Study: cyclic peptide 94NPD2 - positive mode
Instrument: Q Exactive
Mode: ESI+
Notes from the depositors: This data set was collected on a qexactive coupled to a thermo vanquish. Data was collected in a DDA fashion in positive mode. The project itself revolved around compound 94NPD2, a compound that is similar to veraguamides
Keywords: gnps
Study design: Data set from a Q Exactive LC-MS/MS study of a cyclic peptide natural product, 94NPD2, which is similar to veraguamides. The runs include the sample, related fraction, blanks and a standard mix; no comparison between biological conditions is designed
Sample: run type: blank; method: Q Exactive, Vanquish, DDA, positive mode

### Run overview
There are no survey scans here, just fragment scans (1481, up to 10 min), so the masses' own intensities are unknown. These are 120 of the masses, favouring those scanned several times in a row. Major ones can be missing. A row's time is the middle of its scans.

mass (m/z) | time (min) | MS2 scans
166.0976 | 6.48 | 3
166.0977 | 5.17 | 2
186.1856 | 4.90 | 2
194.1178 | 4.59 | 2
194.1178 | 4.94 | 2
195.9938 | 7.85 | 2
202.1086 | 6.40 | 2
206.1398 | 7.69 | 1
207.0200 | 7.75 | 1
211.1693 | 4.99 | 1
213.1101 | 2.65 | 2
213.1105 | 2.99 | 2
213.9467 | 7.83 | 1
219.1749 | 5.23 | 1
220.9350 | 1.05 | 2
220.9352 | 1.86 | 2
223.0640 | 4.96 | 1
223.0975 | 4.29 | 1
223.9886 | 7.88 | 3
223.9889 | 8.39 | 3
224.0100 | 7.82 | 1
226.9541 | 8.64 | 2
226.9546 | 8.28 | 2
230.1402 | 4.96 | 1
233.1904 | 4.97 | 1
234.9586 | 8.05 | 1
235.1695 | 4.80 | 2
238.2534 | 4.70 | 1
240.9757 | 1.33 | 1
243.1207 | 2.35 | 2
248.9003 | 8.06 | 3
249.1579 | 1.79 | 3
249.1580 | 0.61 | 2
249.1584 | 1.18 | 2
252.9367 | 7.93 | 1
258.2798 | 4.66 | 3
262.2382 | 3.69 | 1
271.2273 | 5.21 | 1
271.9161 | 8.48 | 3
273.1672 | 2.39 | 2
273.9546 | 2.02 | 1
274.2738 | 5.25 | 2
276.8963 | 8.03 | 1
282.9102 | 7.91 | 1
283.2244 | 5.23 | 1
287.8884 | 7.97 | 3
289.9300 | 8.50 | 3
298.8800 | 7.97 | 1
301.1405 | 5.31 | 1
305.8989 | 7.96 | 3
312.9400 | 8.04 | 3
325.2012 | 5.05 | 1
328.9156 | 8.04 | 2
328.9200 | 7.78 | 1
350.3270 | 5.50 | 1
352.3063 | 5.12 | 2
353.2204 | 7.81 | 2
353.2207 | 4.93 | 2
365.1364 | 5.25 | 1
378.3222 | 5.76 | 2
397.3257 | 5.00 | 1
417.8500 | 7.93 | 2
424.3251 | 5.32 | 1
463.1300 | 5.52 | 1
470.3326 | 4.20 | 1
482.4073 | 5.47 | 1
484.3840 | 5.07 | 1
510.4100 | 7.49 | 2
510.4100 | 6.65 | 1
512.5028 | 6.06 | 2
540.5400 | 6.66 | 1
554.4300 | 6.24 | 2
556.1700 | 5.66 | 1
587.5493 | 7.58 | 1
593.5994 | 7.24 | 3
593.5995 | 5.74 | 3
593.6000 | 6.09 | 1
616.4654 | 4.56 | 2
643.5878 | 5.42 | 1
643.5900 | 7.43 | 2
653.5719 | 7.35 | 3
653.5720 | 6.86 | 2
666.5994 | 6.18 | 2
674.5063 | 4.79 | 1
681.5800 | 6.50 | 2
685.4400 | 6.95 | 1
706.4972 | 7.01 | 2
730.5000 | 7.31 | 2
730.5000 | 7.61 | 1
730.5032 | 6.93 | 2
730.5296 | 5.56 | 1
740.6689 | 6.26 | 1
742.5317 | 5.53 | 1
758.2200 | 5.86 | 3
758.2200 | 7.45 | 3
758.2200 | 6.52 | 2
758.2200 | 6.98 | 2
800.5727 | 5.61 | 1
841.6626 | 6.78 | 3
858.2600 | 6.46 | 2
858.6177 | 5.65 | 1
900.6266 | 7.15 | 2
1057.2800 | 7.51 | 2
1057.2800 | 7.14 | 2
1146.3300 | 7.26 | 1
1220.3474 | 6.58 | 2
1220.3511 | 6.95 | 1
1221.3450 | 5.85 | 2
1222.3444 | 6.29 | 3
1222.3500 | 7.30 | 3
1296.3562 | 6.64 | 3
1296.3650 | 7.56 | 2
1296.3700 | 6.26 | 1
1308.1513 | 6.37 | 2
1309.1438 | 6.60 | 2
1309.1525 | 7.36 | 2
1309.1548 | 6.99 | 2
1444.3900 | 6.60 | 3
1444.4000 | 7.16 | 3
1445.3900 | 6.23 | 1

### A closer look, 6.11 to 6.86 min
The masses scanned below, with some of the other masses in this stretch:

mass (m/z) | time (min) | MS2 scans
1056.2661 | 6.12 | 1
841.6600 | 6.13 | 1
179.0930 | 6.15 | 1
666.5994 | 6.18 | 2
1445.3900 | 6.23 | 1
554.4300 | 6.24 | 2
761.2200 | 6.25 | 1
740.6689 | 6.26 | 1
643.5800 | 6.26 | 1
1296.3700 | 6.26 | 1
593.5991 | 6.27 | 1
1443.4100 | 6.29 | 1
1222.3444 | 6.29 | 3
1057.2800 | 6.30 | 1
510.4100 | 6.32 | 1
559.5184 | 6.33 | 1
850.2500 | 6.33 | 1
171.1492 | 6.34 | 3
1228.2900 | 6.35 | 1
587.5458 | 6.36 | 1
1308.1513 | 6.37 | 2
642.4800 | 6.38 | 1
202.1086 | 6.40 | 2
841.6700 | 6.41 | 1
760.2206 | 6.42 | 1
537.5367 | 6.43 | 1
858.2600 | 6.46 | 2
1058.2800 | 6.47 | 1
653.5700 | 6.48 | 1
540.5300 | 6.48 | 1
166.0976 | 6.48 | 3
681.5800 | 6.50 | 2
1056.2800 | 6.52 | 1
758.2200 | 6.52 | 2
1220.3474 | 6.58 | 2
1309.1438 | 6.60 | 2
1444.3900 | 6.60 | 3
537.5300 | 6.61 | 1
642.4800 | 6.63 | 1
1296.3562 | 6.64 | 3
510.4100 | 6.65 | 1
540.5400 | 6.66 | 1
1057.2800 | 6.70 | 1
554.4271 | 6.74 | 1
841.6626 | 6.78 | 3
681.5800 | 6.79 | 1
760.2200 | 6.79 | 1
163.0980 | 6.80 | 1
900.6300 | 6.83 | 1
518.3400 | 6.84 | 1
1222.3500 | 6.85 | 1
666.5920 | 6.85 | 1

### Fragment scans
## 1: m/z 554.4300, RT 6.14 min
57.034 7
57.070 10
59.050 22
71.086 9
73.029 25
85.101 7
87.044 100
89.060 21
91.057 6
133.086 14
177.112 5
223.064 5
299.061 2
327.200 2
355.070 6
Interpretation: C28H60NO9+; most likely C28H56O9 as [M+NH4]+. No structure assigned. Estimated probability 0.97.
Candidates for C28H56O9 [M+NH4]+, with the chance of each: CCCCCCCCCCCCCC(=O)OCCOCCOCCOCCOCCOCCOCCO, p=0.07; CCCCCCCCCCCCOCCOCCOCCOCCOCCOCCOCCC(=O)OC, p=0.06; other, p=0.87
Peaks: m/z 57.034 C3H5O+; m/z 57.070 C4H9+; m/z 59.050 C3H7O+; m/z 71.086 C5H11+; m/z 73.029 C3H5O2+; m/z 85.101 C6H13+; m/z 87.044 C4H7O2+; m/z 89.060 C4H9O2+; m/z 133.086 C6H13O3+; m/z 177.112 C8H17O4+

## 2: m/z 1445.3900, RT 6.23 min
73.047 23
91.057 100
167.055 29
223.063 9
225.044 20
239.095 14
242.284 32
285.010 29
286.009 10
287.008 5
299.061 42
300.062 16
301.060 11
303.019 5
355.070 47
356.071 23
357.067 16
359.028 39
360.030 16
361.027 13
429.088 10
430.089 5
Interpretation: Likely siloxane background ion. Estimated probability 0.95.

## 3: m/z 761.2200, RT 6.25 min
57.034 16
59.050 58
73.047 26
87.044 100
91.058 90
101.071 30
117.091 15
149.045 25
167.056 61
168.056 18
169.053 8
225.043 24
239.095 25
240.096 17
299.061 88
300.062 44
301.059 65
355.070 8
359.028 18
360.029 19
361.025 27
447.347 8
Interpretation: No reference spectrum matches. Formula: undetermined. Small ions: 101.071 C4H9N2O+, 87.044 C4H7O2+, 59.050 C3H7O+, 57.034 C3H5O+.

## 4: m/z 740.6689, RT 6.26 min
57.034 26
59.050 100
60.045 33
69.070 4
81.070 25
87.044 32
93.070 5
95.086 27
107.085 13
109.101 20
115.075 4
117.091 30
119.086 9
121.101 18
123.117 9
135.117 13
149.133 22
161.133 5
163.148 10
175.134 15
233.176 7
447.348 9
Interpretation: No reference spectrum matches. Formula candidates: C45H90NO6+, score 0.10. Small ions: 87.044 C4H7O2+, 60.045 C2H6NO+, 59.050 C3H7O+, 57.034 C3H5O+.

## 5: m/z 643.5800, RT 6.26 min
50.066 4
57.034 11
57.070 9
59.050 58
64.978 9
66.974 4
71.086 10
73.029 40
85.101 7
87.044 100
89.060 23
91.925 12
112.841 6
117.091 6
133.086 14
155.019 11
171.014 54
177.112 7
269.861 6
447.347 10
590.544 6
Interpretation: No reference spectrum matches. Formula: undetermined. Small ions: 89.060 C4H9O2+, 87.044 C4H7O2+, 85.101 C6H13+, 73.029 C3H5O2+, 71.086 C5H11+, 59.050 C3H7O+, 57.070 C4H9+, 57.034 C3H5O+. Commonly read as 89.060 (polyethylene glycol unit), though other structures fit.

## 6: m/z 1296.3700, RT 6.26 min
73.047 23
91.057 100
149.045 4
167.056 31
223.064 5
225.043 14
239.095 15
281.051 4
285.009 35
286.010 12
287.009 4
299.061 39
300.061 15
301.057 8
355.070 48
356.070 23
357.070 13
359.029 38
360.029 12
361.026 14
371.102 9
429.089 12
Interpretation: Likely siloxane background ion. Estimated probability 0.95.

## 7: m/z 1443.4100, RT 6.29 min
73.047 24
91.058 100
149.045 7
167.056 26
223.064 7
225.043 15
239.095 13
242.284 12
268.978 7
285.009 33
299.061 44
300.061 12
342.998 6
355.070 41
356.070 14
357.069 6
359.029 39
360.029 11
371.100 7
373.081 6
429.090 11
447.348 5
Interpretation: Likely siloxane background ion. Estimated probability 0.95.

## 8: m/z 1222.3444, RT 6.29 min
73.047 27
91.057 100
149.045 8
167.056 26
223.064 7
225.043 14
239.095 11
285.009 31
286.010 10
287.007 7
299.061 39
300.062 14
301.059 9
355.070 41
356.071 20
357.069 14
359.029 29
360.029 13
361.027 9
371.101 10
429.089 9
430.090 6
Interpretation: Likely siloxane background ion. Estimated probability 0.95.

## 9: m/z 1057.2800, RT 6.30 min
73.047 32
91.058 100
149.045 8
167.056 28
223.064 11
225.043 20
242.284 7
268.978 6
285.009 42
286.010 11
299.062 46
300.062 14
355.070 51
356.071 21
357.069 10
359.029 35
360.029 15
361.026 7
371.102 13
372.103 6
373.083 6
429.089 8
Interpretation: Likely siloxane background ion. Estimated probability 0.95.

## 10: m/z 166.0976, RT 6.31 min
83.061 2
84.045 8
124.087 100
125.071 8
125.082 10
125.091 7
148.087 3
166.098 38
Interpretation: C8H12N3O+; most likely C8H11N3O as [M+H]+. No structure assigned. Estimated probability 0.89.
Candidates for C8H11N3O [M+H]+, with the chance of each: N-(2,5-dimethylpyrimidin-4-yl)acetamide, CC(=O)Nc1nc(C)ncc1C (in silico), p=0.09; CC(=O)Nc1cnc(C)nc1C (in silico), p=0.04; CC(=O)Nc1nc(C)cnc1C (in silico), p=0.04; other, p=0.83
Peaks: m/z 84.045 C4H6NO+; m/z 124.087 C6H10N3+; m/z 125.071 C6H9N2O+; m/z 166.098 C8H12N3O+ precursor

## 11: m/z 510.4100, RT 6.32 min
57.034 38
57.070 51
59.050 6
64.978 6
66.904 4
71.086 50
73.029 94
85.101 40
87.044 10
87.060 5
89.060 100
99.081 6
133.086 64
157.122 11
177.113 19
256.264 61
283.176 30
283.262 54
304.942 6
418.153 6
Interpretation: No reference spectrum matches. Formula: undetermined. Small ions: 89.060 C4H9O2+, 87.044 C4H7O2+, 85.101 C6H13+, 73.029 C3H5O2+, 71.086 C5H11+, 59.050 C3H7O+, 57.070 C4H9+, 57.034 C3H5O+. Commonly read as 89.060 (polyethylene glycol unit), though other structures fit.

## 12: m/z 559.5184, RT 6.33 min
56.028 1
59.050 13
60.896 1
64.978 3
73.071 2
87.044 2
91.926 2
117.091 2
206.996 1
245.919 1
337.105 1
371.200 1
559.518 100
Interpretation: Tentatively N-[2-(hexadecanoylamino)ethyl]hexadecanamide, CCCCCCCCCCCCCCCC(=O)NCCNC(=O)CCCCCCCCCCCCCCC or a related isomer (C34H68N2O2, [M+Na]+). Estimated probability 0.66. Likely class: Fatty Acyls. Another ion of the same compound would help confirm this.
Peaks: m/z 59.050 C3H7O+; m/z 87.044 C4H7O2+; m/z 117.091 C6H13O2+; m/z 559.518 C34H68N2NaO2+ precursor

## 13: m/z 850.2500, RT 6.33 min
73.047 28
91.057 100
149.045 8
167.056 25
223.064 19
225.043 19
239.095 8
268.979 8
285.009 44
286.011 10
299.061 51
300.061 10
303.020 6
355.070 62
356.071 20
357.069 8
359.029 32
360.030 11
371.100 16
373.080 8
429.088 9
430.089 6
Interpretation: Likely siloxane background ion. Estimated probability 0.95.

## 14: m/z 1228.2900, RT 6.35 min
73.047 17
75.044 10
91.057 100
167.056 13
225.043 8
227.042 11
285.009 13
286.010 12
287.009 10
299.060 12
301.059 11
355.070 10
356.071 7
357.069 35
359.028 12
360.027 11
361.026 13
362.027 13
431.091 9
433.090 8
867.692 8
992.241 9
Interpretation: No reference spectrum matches. Formula: undetermined. Small ions: 75.044 C3H7O2+.

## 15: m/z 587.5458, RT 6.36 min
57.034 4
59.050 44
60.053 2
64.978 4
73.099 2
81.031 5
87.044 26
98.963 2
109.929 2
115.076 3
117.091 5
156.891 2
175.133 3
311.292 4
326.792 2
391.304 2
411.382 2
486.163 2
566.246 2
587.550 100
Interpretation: [M+Na]+ of C36H72N2O2; probably N-[2-(hexadecanoylamino)ethyl]octadecanamide, CCCCCCCCCCCCCCCCCC(=O)NCCNC(=O)CCCCCCCCCCCCCCC or a near isomer. Estimated probability 0.71. Likely class: Fatty Acyls. Another ion of the same compound would help confirm this.
Peaks: m/z 57.034 C3H5O+; m/z 59.050 C3H7O+; m/z 81.031 C3H6NaO+; m/z 87.044 C4H7O2+; m/z 115.076 C6H11O2+; m/z 117.091 C6H13O2+; m/z 311.292 C20H39O2+; m/z 587.550 C36H72N2NaO2+ precursor

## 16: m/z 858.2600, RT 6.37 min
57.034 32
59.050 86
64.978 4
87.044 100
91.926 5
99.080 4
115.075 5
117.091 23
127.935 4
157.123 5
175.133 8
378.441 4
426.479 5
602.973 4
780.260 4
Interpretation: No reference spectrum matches. Formula: undetermined. Small ions: 87.044 C4H7O2+, 59.050 C3H7O+, 57.034 C3H5O+.

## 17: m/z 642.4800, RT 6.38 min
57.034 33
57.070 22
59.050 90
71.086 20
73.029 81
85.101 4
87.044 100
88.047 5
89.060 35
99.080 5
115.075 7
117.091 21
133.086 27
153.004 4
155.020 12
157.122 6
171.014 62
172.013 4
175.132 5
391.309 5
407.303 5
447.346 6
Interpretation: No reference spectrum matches. Formula: undetermined. Small ions: 89.060 C4H9O2+, 87.044 C4H7O2+, 73.029 C3H5O2+, 71.086 C5H11+, 59.050 C3H7O+, 57.070 C4H9+, 57.034 C3H5O+. Commonly read as 89.060 (polyethylene glycol unit), though other structures fit.

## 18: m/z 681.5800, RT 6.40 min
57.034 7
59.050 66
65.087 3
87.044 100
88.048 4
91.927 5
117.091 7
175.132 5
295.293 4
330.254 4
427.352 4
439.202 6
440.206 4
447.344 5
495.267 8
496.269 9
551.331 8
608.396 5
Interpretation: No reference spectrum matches. Formula candidates: C45H77O4+, score 0.19. Small ions: 87.044 C4H7O2+, 59.050 C3H7O+, 57.034 C3H5O+.

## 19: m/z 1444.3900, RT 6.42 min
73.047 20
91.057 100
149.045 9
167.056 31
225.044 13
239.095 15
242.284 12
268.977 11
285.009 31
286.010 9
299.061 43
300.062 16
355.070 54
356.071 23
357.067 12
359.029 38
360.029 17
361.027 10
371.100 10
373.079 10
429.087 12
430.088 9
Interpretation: Likely siloxane background ion. Estimated probability 0.95.

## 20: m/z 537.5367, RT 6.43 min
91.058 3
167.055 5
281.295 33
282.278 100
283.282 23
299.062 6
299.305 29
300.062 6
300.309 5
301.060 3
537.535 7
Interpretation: [M+H]+ of C34H68N2O2; probably N-[2-(hexadecanoylamino)ethyl]hexadecanamide, CCCCCCCCCCCCCCCC(=O)NCCNC(=O)CCCCCCCCCCCCCCC or a near isomer. Estimated probability 0.72. Likely class: Fatty Acyls.
Peaks: m/z 281.295 C18H37N2+; m/z 282.278 C18H36NO+; m/z 299.305 C18H39N2O+; m/z 537.535 C34H69N2O2+ precursor

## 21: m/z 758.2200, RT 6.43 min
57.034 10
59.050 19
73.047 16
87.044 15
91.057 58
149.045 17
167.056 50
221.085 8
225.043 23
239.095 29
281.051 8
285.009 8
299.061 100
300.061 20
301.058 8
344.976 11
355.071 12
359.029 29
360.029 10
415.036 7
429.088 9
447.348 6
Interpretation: Likely siloxane background ion. Estimated probability 0.95.

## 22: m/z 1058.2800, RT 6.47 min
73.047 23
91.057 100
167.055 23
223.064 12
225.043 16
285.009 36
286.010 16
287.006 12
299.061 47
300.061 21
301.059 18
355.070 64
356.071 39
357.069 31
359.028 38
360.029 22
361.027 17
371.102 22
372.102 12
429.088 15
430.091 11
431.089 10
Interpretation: Likely siloxane background ion. Estimated probability 0.95.

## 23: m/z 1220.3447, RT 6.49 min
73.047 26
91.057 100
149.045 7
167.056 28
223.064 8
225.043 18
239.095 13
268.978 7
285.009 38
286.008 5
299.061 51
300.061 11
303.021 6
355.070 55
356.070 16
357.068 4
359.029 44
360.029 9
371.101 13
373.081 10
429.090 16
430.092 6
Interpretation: Likely siloxane background ion. Estimated probability 0.95.

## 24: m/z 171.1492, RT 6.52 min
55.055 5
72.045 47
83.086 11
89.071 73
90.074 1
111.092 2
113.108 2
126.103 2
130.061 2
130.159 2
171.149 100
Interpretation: C9H19N2O+; most likely C9H18N2O as [M+H]+. No structure assigned. Estimated probability 0.90.
Candidates for C9H18N2O [M+H]+, with the chance of each: 3-Cyclohexyl-1,1-dimethylurea, CN(C)C(=O)NC1CCCCC1, p=0.28; other, p=0.72
Peaks: m/z 55.055 C4H7+; m/z 72.045 C3H6NO+; m/z 83.086 C6H11+; m/z 89.071 C3H9N2O+; m/z 171.149 C9H19N2O+ precursor

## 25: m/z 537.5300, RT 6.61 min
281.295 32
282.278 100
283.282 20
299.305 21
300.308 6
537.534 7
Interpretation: Tentatively N-[2-(hexadecanoylamino)ethyl]hexadecanamide, CCCCCCCCCCCCCCCC(=O)NCCNC(=O)CCCCCCCCCCCCCCC or a related isomer (C34H68N2O2, [M+H]+). Estimated probability 0.68. Likely class: Fatty Acyls.
Peaks: m/z 281.295 C18H37N2+; m/z 282.278 C18H36NO+; m/z 299.305 C18H39N2O+; m/z 537.534 C34H69N2O2+ precursor

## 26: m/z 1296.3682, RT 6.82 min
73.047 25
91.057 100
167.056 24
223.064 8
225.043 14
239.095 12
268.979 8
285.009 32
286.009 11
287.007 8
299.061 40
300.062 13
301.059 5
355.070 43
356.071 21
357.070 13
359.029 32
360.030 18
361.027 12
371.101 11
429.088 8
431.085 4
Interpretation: Likely siloxane background ion. Estimated probability 0.95.

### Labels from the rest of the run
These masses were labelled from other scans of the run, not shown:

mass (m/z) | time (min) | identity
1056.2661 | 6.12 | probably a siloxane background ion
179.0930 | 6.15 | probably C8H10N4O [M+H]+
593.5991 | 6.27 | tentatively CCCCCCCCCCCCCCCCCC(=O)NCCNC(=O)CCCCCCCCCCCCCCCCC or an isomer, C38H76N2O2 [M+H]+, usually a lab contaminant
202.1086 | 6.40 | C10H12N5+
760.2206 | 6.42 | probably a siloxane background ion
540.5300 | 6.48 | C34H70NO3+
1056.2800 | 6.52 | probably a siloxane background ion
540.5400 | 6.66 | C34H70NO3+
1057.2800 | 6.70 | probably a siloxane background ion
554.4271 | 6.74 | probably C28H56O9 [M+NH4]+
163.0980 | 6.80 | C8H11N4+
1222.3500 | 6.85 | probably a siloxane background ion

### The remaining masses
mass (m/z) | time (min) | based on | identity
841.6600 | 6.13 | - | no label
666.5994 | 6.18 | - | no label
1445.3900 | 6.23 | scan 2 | probably a siloxane background ion
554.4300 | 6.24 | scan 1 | probably C28H56O9 [M+NH4]+
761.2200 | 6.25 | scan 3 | no label
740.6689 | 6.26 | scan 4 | no label
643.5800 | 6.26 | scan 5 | no label
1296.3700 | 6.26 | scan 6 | probably a siloxane background ion
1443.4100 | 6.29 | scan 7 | probably a siloxane background ion
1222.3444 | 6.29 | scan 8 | probably a siloxane background ion
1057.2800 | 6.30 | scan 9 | probably a siloxane background ion
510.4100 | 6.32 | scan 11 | no label
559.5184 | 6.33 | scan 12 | tentatively N-[2-(hexadecanoylamino)ethyl]hexadecanamide or an isomer, C34H68N2O2 [M+Na]+, usually a lab contaminant
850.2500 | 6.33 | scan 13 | probably a siloxane background ion
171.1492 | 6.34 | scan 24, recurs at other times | probably C9H18N2O [M+H]+ (perhaps background, or a peak's tail)
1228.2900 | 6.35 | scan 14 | no label
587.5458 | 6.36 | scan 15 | likely N-[2-(hexadecanoylamino)ethyl]octadecanamide or an isomer, C36H72N2O2 [M+Na]+, usually a lab contaminant
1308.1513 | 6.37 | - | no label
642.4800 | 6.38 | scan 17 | no label
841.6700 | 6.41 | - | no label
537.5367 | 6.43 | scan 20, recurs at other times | likely N-[2-(hexadecanoylamino)ethyl]hexadecanamide or an isomer, C34H68N2O2 [M+H]+, usually a lab contaminant (perhaps background, or a peak's tail)
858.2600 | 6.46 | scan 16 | no label
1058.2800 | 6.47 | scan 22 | probably a siloxane background ion
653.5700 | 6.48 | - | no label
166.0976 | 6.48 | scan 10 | probably C8H11N3O [M+H]+
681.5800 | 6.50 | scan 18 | no label
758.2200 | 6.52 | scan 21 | probably a siloxane background ion
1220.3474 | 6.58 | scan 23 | probably a siloxane background ion
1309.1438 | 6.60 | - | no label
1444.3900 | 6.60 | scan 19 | probably a siloxane background ion
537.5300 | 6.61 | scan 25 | tentatively N-[2-(hexadecanoylamino)ethyl]hexadecanamide or an isomer, C34H68N2O2 [M+H]+, usually a lab contaminant
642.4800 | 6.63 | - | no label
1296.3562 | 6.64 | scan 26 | probably a siloxane background ion
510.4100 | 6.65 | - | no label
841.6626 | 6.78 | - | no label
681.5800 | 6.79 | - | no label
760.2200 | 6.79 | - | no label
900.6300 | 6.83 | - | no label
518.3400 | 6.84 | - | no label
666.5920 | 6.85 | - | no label